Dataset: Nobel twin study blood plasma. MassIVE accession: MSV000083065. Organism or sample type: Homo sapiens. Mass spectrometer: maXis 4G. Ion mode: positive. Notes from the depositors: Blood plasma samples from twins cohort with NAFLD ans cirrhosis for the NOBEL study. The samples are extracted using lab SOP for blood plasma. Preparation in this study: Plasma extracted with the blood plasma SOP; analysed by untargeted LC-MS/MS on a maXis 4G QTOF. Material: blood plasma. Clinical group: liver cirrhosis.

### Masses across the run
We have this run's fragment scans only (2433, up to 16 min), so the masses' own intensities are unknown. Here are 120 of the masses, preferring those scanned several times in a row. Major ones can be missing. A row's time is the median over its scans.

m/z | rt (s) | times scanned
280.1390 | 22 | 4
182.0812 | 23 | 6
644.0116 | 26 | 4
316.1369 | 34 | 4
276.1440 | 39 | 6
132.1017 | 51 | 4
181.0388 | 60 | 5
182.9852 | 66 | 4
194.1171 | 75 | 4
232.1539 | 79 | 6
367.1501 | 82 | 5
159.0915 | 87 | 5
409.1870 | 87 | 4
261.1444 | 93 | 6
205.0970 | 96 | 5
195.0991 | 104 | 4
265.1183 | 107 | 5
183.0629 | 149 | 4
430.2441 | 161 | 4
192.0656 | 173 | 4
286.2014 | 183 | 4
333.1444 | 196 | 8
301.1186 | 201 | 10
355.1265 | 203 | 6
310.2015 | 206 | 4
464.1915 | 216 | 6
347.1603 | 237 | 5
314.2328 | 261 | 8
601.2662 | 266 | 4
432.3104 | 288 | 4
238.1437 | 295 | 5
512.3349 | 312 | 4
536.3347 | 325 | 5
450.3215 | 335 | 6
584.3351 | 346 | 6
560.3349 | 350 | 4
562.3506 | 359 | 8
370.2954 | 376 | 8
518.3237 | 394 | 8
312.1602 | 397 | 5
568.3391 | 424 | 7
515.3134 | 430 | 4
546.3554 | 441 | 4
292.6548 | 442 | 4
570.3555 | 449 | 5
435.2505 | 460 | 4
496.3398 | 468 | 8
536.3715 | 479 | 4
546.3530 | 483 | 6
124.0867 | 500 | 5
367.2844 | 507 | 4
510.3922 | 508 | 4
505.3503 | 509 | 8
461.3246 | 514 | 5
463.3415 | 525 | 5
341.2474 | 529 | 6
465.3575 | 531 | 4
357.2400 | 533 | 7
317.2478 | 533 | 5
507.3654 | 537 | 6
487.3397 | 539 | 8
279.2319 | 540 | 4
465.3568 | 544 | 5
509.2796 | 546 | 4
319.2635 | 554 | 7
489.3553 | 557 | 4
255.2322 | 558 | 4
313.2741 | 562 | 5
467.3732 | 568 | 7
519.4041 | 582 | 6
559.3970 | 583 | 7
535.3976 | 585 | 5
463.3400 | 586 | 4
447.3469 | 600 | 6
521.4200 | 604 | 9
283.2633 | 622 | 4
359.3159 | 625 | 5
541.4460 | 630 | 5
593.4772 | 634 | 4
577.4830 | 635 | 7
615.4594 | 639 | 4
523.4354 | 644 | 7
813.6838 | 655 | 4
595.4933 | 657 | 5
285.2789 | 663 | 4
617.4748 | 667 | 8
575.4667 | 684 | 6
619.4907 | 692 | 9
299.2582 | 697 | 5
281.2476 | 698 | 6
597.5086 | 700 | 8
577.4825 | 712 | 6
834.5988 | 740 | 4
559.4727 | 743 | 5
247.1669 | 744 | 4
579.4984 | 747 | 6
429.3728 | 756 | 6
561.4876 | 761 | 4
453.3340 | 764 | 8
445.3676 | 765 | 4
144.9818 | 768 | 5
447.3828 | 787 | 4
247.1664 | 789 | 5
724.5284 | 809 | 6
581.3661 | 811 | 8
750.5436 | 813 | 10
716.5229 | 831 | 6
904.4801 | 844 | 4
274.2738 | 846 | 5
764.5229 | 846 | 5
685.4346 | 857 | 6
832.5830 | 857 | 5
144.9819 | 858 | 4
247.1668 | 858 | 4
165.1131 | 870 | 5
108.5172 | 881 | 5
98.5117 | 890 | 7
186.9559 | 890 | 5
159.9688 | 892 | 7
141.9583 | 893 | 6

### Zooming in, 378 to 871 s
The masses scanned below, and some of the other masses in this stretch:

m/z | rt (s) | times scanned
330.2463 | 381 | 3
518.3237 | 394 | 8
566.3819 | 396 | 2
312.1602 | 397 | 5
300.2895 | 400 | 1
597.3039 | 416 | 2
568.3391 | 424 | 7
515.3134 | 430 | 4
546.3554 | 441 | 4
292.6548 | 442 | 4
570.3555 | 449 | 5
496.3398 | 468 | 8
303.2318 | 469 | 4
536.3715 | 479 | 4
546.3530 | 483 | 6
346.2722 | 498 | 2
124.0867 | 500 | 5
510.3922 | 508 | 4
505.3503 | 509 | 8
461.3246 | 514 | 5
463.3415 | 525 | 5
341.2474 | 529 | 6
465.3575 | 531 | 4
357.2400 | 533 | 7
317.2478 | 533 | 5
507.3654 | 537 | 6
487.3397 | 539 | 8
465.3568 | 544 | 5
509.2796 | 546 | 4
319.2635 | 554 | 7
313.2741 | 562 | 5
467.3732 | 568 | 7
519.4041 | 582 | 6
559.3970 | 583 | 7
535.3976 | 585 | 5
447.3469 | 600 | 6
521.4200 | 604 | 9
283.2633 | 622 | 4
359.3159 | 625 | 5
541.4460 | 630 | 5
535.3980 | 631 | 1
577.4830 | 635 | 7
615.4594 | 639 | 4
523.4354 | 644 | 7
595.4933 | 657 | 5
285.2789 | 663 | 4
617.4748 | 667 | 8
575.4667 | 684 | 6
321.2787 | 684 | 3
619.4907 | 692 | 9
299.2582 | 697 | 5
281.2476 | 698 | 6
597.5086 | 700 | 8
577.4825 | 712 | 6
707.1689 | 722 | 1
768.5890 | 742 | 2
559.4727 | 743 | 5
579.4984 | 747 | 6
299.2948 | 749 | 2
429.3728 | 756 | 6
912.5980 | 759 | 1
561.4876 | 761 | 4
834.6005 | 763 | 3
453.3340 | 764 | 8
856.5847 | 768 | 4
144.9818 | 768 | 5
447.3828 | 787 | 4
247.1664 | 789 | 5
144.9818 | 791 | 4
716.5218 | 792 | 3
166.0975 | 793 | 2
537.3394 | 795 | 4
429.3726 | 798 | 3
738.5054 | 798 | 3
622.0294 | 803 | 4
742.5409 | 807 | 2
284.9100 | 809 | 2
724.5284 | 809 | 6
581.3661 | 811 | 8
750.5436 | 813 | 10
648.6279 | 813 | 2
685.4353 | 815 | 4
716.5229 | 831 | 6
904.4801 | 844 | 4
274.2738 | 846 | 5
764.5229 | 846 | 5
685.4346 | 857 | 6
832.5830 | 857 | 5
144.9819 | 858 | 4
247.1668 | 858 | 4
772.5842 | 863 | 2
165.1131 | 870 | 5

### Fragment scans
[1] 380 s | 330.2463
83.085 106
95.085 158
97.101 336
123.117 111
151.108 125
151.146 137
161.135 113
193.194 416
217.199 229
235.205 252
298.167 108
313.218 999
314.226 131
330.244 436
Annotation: Tentative composition C18H36NO2S+.
Peak formulas, by exact mass: 83.085 C6H11+; 95.085 C7H11+; 97.101 C7H13+; 123.117 C9H15+; 161.135 C9H21S+ (loss of C9H15NO2); 193.194 C14H25+ (loss of C4H11NO2S); 217.199 C13H29S+ (loss of C5H7NO2); 235.205 C16H27O+; 313.218 C18H33O2S+ (loss of NH3); 330.244 C18H36NO2S+ (precursor)

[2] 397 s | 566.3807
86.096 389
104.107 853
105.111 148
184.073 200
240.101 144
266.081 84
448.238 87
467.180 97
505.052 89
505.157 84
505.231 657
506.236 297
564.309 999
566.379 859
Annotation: Tentative composition C28H57NO8P+.

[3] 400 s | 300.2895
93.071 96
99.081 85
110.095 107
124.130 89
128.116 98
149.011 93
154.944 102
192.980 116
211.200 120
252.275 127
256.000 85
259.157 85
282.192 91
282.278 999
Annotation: The ion is C18H38NO2+.
Ranked candidates for C18H37NO2 [M+H]+: 0.10 3-dehydro-sphinganine, CCCCCCCCCCCCCCCC(=O)C(N)CO; 0.90 none of these
Peak formulas, by exact mass: 99.081 C6H11O+; 282.278 C18H36NO+ (loss of H2O)

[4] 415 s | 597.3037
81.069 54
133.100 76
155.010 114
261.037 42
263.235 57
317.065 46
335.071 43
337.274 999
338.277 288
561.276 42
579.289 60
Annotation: Lipid LPI 18:2 (C27H49O12P, [M+H]+); chains and positions are not fixed.
Peak formulas, by exact mass: 81.069 C6H9+; 133.100 C10H13+; 155.010 C3H8O5P+; 261.037 C6H14O9P+; 317.065 C16H13O7+; 337.274 C21H37O3+

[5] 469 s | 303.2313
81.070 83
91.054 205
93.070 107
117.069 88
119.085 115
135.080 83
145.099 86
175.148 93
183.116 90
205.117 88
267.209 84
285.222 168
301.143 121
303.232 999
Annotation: The ion is C20H31O2+.
Peak formulas, by exact mass: 81.070 C6H9+; 91.054 C7H7+; 93.070 C7H9+; 117.069 C9H9+ (loss of C11H22O2); 119.085 C9H11+ (loss of C11H20O2); 135.080 C9H11O+ (loss of C11H20O); 175.148 C13H19+ (loss of C7H12O2); 267.209 C20H27+ (loss of 2 H2O); 285.222 C20H29O+ (loss of H2O); 303.232 C20H31O2+ (precursor)

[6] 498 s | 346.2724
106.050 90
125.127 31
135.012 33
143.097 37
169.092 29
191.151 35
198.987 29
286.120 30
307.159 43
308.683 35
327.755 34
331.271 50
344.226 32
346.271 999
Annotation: Tentative composition C20H37NNaO2+. This ion alone may not settle the call.

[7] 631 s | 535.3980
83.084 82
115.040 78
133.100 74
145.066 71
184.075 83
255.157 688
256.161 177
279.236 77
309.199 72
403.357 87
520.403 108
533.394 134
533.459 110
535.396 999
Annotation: Tentative composition C30H56NaO6+. A better scan would help confirm this.

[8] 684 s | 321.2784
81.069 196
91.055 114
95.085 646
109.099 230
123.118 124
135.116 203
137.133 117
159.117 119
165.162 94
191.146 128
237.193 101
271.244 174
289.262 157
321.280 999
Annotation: The ion is C21H37O2+.
Peak formulas, by exact mass: 81.069 C6H9+; 91.055 C7H7+; 95.085 C7H11+; 135.116 C10H15+ (loss of C11H22O2); 137.133 C10H17+ (loss of C11H20O2); 159.117 C12H15+; 321.280 C21H37O2+ (precursor)

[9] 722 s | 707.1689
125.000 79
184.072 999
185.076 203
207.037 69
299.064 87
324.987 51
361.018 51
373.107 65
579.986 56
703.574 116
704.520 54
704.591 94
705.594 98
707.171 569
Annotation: Formula: undetermined. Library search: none.

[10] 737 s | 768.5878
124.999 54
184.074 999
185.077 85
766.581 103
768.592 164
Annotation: Probably PC O-36:4, C44H82NO7P, as [M+H]+. A better scan would help confirm this.
Peak formulas, by exact mass: 124.999 C2H6O4P+; 184.074 C5H15NO4P+; 768.592 C44H83NO7P+ (precursor)

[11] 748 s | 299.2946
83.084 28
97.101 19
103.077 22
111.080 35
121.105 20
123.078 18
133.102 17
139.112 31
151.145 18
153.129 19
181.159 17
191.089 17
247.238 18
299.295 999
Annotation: Ion C19H39O2+, likely [M+H]+ of C19H38O2; structure open.

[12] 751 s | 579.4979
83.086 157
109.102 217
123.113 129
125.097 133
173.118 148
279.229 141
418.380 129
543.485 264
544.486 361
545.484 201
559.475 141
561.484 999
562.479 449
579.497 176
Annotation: The ion is C36H67O5+.

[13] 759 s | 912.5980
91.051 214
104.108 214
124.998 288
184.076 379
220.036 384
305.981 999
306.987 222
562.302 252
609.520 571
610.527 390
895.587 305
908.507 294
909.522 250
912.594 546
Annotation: Formula: undetermined. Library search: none.

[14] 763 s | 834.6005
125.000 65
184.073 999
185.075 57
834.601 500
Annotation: Lipid PC 40:6 (C48H84NO8P, [M+H]+); chains and positions are not fixed.
Peak formulas, by exact mass: 125.000 C2H6O4P+; 184.073 C5H15NO4P+; 834.601 C48H85NO8P+ (precursor)

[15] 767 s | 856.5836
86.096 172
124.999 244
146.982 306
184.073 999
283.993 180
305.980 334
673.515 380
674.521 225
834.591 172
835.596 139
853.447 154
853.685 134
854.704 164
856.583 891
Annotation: Comes out with scan 14, and together they fit one molecule, C48H84NO8P, as [M+H]+ there and [M+Na]+ here. The ion is then C48H84NNaO8P+.
Peak formulas, by exact mass: 86.096 C5H12N+; 146.982 C2H5NaO4P+; 283.993 C8H8NNaO7P+; 856.583 C48H84NNaO8P+ (precursor)

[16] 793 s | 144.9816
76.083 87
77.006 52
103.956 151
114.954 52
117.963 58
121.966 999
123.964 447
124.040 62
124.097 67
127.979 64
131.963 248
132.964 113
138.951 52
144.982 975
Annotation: Likely inorganic or metal-containing ion.

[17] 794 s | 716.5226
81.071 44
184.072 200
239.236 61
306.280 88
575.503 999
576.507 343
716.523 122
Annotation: The ion is C39H75NO8P+. Likely class: Glycerophospholipids. A better scan would help confirm this.
Peak formulas, by exact mass: 184.072 C5H15NO4P+; 239.236 C16H31O+; 575.503 C37H67O4+ (loss of C2H8NO4P); 716.523 C39H75NO8P+ (precursor)

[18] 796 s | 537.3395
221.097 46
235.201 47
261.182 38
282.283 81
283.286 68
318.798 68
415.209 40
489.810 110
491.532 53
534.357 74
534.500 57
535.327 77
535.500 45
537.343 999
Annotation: Formula: undetermined. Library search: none.

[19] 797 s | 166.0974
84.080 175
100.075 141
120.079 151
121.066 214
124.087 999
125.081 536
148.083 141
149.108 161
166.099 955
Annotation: Mass differences fit C2H2O to 124.087. Formula: undetermined. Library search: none.

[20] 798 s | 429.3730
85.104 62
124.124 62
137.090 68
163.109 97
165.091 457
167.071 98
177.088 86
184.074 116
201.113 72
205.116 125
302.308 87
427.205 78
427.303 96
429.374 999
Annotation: Tentative composition C29H49O2+.

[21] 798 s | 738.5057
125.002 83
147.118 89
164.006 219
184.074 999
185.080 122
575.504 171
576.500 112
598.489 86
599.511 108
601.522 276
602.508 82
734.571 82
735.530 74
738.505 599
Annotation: Tentative composition C41H73NO8P+. Likely class: Glycerophospholipids.
Peak formulas, by exact mass: 184.074 C5H15NO4P+; 185.080 C9H13O4+; 575.504 C37H67O4+ (loss of C4H6NO4P); 576.500 C36H66NO4+ (loss of C5H7O4P); 738.505 C41H73NO8P+ (precursor)

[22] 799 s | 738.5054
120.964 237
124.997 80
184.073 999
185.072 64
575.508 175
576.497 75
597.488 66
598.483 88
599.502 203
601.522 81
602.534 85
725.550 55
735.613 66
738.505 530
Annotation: Tentative composition C41H73NO8P+. Likely class: Glycerophospholipids.
Peak formulas, by exact mass: 184.073 C5H15NO4P+; 576.497 C36H66NO4+ (loss of C5H7O4P); 597.488 C39H65O4+ (loss of C2H8NO4P); 598.483 C38H64NO4+ (loss of C3H9O4P); 599.502 C39H67O4+ (loss of C2H6NO4P); 738.505 C41H73NO8P+ (precursor)

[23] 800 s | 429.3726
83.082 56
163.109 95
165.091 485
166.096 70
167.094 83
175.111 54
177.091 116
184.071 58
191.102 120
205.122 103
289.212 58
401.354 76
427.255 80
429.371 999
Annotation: The ion is C29H49O2+.

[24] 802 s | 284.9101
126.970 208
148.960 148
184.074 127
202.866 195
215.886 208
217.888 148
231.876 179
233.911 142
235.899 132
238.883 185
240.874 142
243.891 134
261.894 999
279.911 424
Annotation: Likely inorganic or metal-containing ion.

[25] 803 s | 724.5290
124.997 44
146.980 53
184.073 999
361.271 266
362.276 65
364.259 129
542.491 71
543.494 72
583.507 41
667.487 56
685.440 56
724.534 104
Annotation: The ion is C41H75NO7P+. Likely class: Glycerophospholipids. A better scan would help confirm this.
Peak formulas, by exact mass: 184.073 C5H15NO4P+; 364.259 C22H36O4+•; 542.491 C36H64NO2+ (loss of C5H11O5P); 583.507 C39H67O3+ (loss of C2H8NO4P); 724.534 C41H75NO7P+ (precursor)

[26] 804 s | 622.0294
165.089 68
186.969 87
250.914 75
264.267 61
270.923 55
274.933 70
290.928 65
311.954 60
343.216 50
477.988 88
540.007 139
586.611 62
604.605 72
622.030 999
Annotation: Formula: undetermined. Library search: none.

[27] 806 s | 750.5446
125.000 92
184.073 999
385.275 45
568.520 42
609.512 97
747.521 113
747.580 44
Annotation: Ion C43H77NO7P+, likely [M+H]+ of C43H76NO7P; structure open. Likely class: Glycerophospholipids.
Peak formulas, by exact mass: 125.000 C2H6O4P+; 184.073 C5H15NO4P+; 385.275 C25H37O3+

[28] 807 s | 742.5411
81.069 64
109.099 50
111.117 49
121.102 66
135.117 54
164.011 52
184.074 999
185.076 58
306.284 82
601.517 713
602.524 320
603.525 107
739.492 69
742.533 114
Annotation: The ion is C41H77NO8P+. Likely class: Glycerophospholipids. A better scan would help confirm this.
Peak formulas, by exact mass: 81.069 C6H9+; 111.117 C8H15+; 121.102 C9H13+; 135.117 C10H15+; 164.011 C4H7NO4P+; 184.074 C5H15NO4P+; 601.517 C39H69O4+ (loss of C2H8NO4P); 602.524 C35H73NO4P+ (loss of C6H4O4); 742.533 C41H77NO8P+ (precursor)

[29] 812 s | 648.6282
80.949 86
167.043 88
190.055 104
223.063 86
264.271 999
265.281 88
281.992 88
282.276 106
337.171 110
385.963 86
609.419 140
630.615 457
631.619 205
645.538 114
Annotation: The ion is C42H82NO3+.

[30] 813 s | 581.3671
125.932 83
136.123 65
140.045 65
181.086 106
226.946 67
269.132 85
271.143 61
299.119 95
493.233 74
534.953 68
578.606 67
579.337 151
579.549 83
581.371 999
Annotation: Low-mass fragments fit 140.045 C5H6N3O2+. Formula: undetermined. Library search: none.

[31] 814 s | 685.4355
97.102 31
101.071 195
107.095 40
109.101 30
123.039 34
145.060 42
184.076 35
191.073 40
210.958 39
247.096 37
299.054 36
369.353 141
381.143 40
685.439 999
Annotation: Low-mass fragments fit 145.060 C5H9N2O3+, 109.101 C8H13+, 101.071 C4H9N2O+. Formula: undetermined. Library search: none.

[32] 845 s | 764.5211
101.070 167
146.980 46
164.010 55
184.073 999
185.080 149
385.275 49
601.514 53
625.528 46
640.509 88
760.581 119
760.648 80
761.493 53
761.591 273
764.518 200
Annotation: Ion C43H75NO8P+, likely [M+H]+ of C43H74NO8P; structure open. Likely class: Glycerophospholipids.
Peak formulas, by exact mass: 164.010 C4H7NO4P+; 184.073 C5H15NO4P+; 185.080 C9H13O4+; 764.518 C43H75NO8P+ (precursor)

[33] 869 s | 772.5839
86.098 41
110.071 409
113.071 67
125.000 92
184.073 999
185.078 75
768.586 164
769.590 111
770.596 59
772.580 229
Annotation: Ion C43H83NO8P+, likely [M+H]+ of C43H82NO8P; structure open. Likely class: Glycerophospholipids.
Peak formulas, by exact mass: 125.000 C2H6O4P+; 184.073 C5H15NO4P+; 772.580 C43H83NO8P+ (precursor)

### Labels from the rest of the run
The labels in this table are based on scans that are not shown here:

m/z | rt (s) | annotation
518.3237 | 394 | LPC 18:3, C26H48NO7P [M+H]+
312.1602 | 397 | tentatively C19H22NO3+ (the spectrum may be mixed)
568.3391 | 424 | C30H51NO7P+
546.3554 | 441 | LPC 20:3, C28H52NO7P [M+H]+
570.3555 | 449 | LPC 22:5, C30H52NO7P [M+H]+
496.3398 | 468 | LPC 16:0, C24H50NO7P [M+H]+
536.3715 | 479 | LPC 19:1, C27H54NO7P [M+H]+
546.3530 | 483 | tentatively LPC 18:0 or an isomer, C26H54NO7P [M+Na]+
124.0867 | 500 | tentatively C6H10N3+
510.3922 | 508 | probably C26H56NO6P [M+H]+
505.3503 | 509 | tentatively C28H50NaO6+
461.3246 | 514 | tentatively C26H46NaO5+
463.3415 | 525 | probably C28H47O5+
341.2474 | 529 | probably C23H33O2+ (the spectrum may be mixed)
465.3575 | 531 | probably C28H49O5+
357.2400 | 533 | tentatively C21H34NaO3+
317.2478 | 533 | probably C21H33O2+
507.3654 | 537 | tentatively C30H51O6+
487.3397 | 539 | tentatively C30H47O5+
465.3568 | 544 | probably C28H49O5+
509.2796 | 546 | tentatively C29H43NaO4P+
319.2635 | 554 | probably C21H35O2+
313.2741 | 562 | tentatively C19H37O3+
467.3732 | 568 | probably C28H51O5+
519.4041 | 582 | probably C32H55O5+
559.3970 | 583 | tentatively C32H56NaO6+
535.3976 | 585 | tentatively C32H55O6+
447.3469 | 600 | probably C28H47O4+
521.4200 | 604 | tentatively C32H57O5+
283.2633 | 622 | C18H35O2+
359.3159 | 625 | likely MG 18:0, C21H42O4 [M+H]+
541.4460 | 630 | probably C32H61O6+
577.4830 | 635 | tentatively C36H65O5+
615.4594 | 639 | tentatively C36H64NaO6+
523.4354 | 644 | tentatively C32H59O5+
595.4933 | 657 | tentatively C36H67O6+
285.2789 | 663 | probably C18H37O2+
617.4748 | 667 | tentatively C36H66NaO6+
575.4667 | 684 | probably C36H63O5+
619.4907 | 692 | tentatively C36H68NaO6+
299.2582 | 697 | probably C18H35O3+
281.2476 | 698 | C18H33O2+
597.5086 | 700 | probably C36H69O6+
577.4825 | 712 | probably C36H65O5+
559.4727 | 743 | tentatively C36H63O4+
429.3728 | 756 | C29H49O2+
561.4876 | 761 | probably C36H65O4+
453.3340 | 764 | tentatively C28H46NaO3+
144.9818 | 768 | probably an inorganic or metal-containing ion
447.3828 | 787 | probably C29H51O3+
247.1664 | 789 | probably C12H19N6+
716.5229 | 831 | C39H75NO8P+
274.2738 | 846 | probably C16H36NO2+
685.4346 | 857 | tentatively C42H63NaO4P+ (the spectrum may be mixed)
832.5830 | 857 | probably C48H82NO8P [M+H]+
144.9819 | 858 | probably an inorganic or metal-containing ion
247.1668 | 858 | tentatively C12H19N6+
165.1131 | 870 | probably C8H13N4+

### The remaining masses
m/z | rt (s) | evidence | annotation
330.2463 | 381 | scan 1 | tentatively C18H36NO2S+
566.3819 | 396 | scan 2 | tentatively C28H57NO8P+
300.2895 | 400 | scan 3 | C18H38NO2+
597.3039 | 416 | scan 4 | LPI 18:2, C27H49O12P [M+H]+
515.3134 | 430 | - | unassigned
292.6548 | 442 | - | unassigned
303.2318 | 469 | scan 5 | C20H31O2+
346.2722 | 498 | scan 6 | tentatively C20H37NNaO2+
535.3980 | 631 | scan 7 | tentatively C30H56NaO6+
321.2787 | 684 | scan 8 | C21H37O2+
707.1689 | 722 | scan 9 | unassigned
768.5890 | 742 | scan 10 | likely PC O-36:4, C44H82NO7P [M+H]+
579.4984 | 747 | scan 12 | probably C36H67O5+
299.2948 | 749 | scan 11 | probably C19H38O2 [M+H]+
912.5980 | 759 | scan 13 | unassigned
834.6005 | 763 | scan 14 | PC 40:6, C48H84NO8P [M+H]+
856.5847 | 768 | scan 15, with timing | probably [M+Na]+ of the molecule that gives 834.6005 (PC 40:6)
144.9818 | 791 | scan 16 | probably an inorganic or metal-containing ion
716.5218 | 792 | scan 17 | probably C39H75NO8P+
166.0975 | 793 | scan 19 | unassigned
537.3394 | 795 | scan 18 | unassigned
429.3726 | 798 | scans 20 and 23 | tentatively C29H49O2+
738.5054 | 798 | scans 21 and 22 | tentatively C41H73NO8P+
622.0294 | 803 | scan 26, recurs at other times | unassigned (perhaps background, or a peak's tail)
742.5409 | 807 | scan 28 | probably C41H77NO8P+
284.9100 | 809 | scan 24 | probably an inorganic or metal-containing ion
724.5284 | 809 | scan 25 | probably C41H75NO7P+
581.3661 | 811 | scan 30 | unassigned
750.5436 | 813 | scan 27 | probably C43H76NO7P [M+H]+
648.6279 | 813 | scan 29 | probably C42H82NO3+
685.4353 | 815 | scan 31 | unassigned
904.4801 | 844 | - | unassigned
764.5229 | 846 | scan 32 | probably C43H74NO8P [M+H]+
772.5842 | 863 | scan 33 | probably C43H82NO8P [M+H]+

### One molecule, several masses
- At 763 s, 2 masses probably come from one molecule, PC 40:6 (C48H84NO8P): 834.6005 [M+H]+ and 856.5847 [M+Na]+.